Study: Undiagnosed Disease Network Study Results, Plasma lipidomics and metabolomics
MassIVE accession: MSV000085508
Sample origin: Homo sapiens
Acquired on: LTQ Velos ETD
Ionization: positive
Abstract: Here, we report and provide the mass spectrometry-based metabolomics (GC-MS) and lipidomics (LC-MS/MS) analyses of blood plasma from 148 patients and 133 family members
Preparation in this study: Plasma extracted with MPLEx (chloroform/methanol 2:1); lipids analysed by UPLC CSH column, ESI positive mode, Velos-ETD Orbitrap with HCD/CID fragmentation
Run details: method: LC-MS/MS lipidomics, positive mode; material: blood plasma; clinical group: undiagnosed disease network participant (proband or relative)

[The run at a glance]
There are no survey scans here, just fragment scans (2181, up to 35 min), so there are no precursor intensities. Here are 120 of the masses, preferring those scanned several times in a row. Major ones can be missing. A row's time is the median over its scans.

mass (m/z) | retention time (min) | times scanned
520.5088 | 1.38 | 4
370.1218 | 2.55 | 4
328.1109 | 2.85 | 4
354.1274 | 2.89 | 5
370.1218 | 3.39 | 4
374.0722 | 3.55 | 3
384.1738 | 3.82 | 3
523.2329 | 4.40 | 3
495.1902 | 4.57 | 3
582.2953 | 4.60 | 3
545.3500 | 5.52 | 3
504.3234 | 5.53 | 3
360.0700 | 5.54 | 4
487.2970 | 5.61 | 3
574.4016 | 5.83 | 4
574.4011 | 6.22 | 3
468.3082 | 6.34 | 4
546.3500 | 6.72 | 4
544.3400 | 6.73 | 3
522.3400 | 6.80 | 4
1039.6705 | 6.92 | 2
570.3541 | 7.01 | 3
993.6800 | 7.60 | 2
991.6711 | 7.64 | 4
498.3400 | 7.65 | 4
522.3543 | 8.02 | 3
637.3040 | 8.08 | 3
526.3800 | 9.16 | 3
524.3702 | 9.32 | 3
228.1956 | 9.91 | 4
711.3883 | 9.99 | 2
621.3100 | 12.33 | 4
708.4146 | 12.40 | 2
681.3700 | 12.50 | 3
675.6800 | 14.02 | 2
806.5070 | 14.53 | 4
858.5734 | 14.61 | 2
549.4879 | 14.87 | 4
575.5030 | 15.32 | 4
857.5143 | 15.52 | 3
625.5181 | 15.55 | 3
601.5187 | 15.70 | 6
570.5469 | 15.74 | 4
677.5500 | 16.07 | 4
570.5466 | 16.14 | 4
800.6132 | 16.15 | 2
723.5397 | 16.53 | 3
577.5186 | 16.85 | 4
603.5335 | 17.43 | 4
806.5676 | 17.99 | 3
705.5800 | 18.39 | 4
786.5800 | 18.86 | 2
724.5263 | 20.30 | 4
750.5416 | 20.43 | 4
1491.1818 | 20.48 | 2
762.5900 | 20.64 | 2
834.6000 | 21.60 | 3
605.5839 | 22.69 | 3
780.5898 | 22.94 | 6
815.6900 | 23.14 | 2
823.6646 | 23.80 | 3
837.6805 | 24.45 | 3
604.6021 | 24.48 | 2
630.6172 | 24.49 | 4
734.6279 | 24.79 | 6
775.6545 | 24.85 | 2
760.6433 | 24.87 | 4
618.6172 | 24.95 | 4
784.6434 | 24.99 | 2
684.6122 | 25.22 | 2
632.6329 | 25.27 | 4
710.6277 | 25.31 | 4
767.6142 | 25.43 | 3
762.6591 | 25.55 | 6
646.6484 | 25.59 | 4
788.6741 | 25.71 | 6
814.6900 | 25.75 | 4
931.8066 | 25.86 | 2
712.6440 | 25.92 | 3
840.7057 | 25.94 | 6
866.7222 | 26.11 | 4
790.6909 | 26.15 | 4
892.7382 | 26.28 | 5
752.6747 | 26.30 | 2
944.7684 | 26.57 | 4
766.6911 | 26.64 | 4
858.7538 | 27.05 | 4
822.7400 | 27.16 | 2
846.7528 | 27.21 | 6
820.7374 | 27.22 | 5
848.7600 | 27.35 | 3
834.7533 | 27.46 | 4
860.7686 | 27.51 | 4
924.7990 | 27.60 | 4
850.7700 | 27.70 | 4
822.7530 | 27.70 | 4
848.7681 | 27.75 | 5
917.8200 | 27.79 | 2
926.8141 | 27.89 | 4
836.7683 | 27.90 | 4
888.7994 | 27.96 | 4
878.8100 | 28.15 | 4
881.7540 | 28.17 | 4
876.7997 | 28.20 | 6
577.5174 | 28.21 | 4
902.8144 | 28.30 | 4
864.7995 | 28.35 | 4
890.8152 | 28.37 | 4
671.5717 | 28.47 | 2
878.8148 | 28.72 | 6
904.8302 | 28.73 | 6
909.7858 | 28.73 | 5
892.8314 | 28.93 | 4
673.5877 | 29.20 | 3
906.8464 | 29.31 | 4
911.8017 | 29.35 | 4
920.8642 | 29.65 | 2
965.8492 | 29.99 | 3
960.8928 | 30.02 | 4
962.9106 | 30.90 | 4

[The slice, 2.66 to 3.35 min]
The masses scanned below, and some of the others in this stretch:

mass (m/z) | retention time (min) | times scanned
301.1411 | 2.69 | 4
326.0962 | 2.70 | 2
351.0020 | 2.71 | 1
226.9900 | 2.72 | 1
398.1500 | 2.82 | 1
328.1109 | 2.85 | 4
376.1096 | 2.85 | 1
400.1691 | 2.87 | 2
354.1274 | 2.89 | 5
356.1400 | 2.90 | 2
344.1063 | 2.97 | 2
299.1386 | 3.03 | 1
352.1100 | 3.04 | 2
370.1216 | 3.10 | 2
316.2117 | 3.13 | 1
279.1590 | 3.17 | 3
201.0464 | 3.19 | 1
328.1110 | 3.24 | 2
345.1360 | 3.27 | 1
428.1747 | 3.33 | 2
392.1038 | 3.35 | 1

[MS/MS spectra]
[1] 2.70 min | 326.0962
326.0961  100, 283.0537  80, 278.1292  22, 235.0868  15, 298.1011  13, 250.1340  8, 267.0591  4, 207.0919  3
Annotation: Tentative composition C17H16N3O2S+. Estimated probability 0.80.

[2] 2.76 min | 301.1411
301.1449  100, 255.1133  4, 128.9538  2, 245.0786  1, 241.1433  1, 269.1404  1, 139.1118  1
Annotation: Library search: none. No confident formula. Mass differences fit C4H8 to 245.0786. Low-mass fragments fit 139.1118 C9H15O+.

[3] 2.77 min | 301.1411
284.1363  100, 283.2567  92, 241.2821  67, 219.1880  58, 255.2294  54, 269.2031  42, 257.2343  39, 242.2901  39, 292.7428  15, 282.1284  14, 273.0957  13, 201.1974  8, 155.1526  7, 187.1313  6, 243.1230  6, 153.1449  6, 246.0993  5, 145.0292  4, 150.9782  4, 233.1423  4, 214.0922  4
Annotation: Composition C16H22NaO4+; not identified further. Another ion of the same compound would help confirm this. Some main peaks are unassigned, so the spectrum may be mixed.

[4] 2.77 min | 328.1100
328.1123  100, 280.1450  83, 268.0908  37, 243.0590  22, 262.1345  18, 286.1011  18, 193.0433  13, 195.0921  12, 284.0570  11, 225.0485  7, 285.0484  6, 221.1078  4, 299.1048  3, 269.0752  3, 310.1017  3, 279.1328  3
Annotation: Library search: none. Candidate ion formulas, none certain: C17H18N3O2S+ 0.30. Mass differences fit C2H2O to 286.1011.

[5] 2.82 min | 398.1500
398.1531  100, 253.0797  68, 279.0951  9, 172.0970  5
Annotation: Likely O=C(O)COCCN1CCN(C2=Nc3ccccc3Sc3ccccc32)CC1 (C21H23N3O3S, [M+H]+). Estimated probability 0.73. Class: Benzothiazepines.
Chance of each structure for C21H23N3O3S [M+H]+:
- O=C(O)COCCN1CCN(C2=Nc3ccccc3Sc3ccccc32)CC1 (73%)
- none of these (27%)

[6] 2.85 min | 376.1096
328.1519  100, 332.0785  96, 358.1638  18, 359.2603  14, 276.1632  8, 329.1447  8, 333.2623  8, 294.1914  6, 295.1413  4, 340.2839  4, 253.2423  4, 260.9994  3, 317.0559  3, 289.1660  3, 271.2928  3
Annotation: Tentative composition C19H19N3NaO2S+. Another ion of the same compound would help confirm this. Some main peaks are unassigned, so the spectrum may be mixed.

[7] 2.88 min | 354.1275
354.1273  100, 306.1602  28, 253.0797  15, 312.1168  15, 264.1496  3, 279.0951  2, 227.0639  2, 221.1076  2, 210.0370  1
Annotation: C19H20N3O2S+; most likely C19H19N3O2S as [M+H]+. No structure assigned. Estimated probability 0.96. Class: Benzothiazepines.
Chance of each structure for C19H19N3O2S [M+H]+:
- O=C(O)CN1CCN(C2=Nc3ccccc3Sc3ccccc32)CC1 (in silico) (22%)
- none of these (78%)

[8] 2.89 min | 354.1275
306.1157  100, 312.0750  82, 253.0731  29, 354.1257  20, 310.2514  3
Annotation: Composition C19H20N3O2S+; not identified further. A better scan would help confirm this.

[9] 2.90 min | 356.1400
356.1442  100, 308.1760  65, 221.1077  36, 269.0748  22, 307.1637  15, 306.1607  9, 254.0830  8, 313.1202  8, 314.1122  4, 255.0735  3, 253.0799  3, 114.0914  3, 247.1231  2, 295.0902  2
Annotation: C19H22N3O2S+; most likely C19H21N3O2S as [M+H]+. No structure assigned. Estimated probability 0.91. Class: Benzothiazepines.
Chance of each structure for C19H21N3O2S [M+H]+:
- O=S1c2ccccc2N=C(N2CCN(CCO)CC2)c2ccccc21 (in silico) (22%)
- none of these (78%)

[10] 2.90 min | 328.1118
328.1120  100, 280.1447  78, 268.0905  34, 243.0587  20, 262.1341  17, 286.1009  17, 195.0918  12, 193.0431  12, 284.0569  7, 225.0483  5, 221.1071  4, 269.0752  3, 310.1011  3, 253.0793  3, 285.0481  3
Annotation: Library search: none. Candidate ion formulas, none certain: C17H18N3O2S+ 0.18. Mass differences fit C2H2O to 286.1009, C2H4O2 to 268.0905.

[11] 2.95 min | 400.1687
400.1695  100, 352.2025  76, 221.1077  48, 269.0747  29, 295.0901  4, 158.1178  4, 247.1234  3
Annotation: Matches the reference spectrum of Quetiapine Sulfoxide. Formula C21H25N3O3S, ion [M+H]+, structure O=S1c2ccccc2N=C(N2CCN(CCOCCO)CC2)c2ccccc21. (Benzothiazepines)

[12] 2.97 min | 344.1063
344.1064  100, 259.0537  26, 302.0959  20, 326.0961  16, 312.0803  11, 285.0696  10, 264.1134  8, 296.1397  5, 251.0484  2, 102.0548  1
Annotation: Tentative composition C17H18N3O3S+. Estimated probability 0.50.

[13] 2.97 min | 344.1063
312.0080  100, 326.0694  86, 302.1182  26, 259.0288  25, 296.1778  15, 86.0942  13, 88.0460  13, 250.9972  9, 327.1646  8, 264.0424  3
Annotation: Tentative composition C17H18N3O3S+. Another ion of the same compound would help confirm this. Some main peaks are unassigned, so the spectrum may be mixed.

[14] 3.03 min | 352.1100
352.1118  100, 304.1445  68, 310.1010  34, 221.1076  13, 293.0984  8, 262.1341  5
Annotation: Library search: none. Candidate ion formulas, none certain: C19H18N3O2S+ 0.38. Mass differences fit C2H2O to 310.1010.

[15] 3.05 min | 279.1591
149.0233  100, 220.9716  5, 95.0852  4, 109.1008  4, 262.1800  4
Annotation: C16H23O4+; most likely C16H22O4 as [M+H]+. No structure assigned. Estimated probability 0.72. Class: Benzene and substituted derivatives. A better scan would help confirm this.
Chance of each structure for C16H22O4 [M+H]+:
- Dibutyl phthalate, CCCCOC(=O)c1ccccc1C(=O)OCCCC (25%)
- Diisobutyl phthalate, CC(C)COC(=O)c1ccccc1C(=O)OCC(C)C (5%)
- Octyl hydrogen phthalate, CCCCCCCCOC(=O)c1ccccc1C(=O)O (5%)
- none of these (65%)

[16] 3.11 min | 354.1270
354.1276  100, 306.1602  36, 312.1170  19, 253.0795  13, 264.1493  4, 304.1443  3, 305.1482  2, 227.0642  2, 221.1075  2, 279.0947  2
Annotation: C19H20N3O2S+; most likely C19H19N3O2S as [M+H]+. No structure assigned. Estimated probability 0.93. Class: Benzothiazepines.
Chance of each structure for C19H19N3O2S [M+H]+:
- O=C(O)CN1CCN(C2=Nc3ccccc3Sc3ccccc32)CC1 (in silico) (22%)
- none of these (78%)

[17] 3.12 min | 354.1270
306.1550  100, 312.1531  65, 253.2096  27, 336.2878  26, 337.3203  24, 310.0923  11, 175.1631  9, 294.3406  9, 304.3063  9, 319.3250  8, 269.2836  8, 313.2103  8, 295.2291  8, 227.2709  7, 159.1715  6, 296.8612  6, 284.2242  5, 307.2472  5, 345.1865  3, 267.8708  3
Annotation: Composition C19H20N3O2S+; not identified further. A better scan would help confirm this. Some main peaks are unassigned, so the spectrum may be mixed.

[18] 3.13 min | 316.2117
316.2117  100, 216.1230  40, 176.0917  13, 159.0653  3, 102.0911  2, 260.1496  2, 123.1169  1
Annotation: [M+H]+ of C16H29NO5; best candidate, uncertain: COC(=O)CCC(=O)OCCN1C(C)(C)CC(O)CC1(C)C. Estimated probability 0.64.
Chance of each structure for C16H29NO5 [M+H]+:
- COC(=O)CCC(=O)OCCN1C(C)(C)CC(O)CC1(C)C (64%)
- C=C(CC(=O)OC)OOCCN1C(C)(C)CC(O)CC1(C)C (6%)
- COC(=O)CCC(=O)OCCN1C(C)(C)CCC(O)C1(C)C (3%)
- none of these (27%)

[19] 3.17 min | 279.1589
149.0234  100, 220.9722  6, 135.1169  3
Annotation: C16H23O4+; most likely C16H22O4 as [M+H]+. No structure assigned. Estimated probability 0.96. Class: Benzene and substituted derivatives.

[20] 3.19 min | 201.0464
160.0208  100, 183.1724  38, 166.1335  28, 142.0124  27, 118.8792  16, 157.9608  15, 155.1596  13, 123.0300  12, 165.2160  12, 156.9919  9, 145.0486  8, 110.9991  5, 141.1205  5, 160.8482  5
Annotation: Composition C13H10Cl+; not identified further. A better scan would help confirm this. Some main peaks are unassigned, so the spectrum may be mixed.

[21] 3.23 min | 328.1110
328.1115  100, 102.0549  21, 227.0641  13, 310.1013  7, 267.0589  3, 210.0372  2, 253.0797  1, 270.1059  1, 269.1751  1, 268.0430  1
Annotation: Ion C17H18N3O2S+; neutral C17H17N3O2S, RDBE 11; structure open.

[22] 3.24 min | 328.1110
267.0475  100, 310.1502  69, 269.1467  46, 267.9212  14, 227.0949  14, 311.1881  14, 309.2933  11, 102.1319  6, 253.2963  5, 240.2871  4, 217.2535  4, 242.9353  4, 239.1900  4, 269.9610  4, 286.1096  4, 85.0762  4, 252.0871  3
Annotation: Tentative composition C17H18N3O2S+. Some main peaks are unassigned, so the spectrum may be mixed.

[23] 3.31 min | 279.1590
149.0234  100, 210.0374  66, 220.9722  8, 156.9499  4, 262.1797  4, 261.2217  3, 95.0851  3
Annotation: C16H23O4+; most likely C16H22O4 as [M+H]+. No structure assigned. Estimated probability 0.86. Class: Benzene and substituted derivatives.
Chance of each structure for C16H22O4 [M+H]+:
- Dibutyl phthalate, CCCCOC(=O)c1ccccc1C(=O)OCCCC (14%)
- Diisobutyl phthalate, CC(C)COC(=O)c1ccccc1C(=O)OCC(C)C (5%)
- Octyl hydrogen phthalate, CCCCCCCCOC(=O)c1ccccc1C(=O)O (4%)
- 2-Methyl butyl propyl phthalate, CCCOC(=O)c1ccccc1C(=O)OCC(C)CC (3%)
- none of these (74%)

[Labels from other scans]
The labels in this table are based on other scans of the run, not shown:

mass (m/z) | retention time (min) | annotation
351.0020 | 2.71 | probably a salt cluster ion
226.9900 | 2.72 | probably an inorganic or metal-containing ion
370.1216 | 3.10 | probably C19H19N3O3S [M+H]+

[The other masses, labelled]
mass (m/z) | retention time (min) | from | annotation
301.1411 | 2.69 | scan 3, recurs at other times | probably C16H22NaO4+ (the spectrum may be mixed) (perhaps background, or a peak's tail)
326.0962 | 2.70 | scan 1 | tentatively C17H16N3O2S+
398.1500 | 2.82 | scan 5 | likely O=C(O)COCCN1CCN(C2=Nc3ccccc3Sc3ccccc32)CC1, C21H23N3O3S [M+H]+
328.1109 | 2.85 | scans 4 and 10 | no label
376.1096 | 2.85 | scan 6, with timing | probably [M+Na]+ of the molecule that gives 354.1274 (C19H19N3O2S)
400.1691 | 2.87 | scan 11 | putatively Quetiapine Sulfoxide, C21H25N3O3S [M+H]+
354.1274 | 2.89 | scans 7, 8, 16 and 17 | probably C19H19N3O2S [M+H]+
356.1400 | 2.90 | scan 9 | probably C19H21N3O2S [M+H]+
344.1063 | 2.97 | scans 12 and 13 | tentatively C17H18N3O3S+
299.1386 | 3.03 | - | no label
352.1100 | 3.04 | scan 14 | no label
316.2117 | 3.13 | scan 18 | tentatively COC(=O)CCC(=O)OCCN1C(C)(C)CC(O)CC1(C)C, C16H29NO5 [M+H]+, usually a lab contaminant
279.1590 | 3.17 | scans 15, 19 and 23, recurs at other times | probably C16H22O4 [M+H]+ (perhaps background, or a peak's tail)
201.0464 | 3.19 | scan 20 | probably C13H10Cl+ (the spectrum may be mixed)
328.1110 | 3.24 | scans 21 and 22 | C17H18N3O2S+
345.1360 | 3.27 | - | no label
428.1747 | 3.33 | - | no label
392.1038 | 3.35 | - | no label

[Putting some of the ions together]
- At 2.89 min, 2 masses probably come from one molecule, C19H19N3O2S: 354.1274 [M+H]+ and 376.1096 [M+Na]+.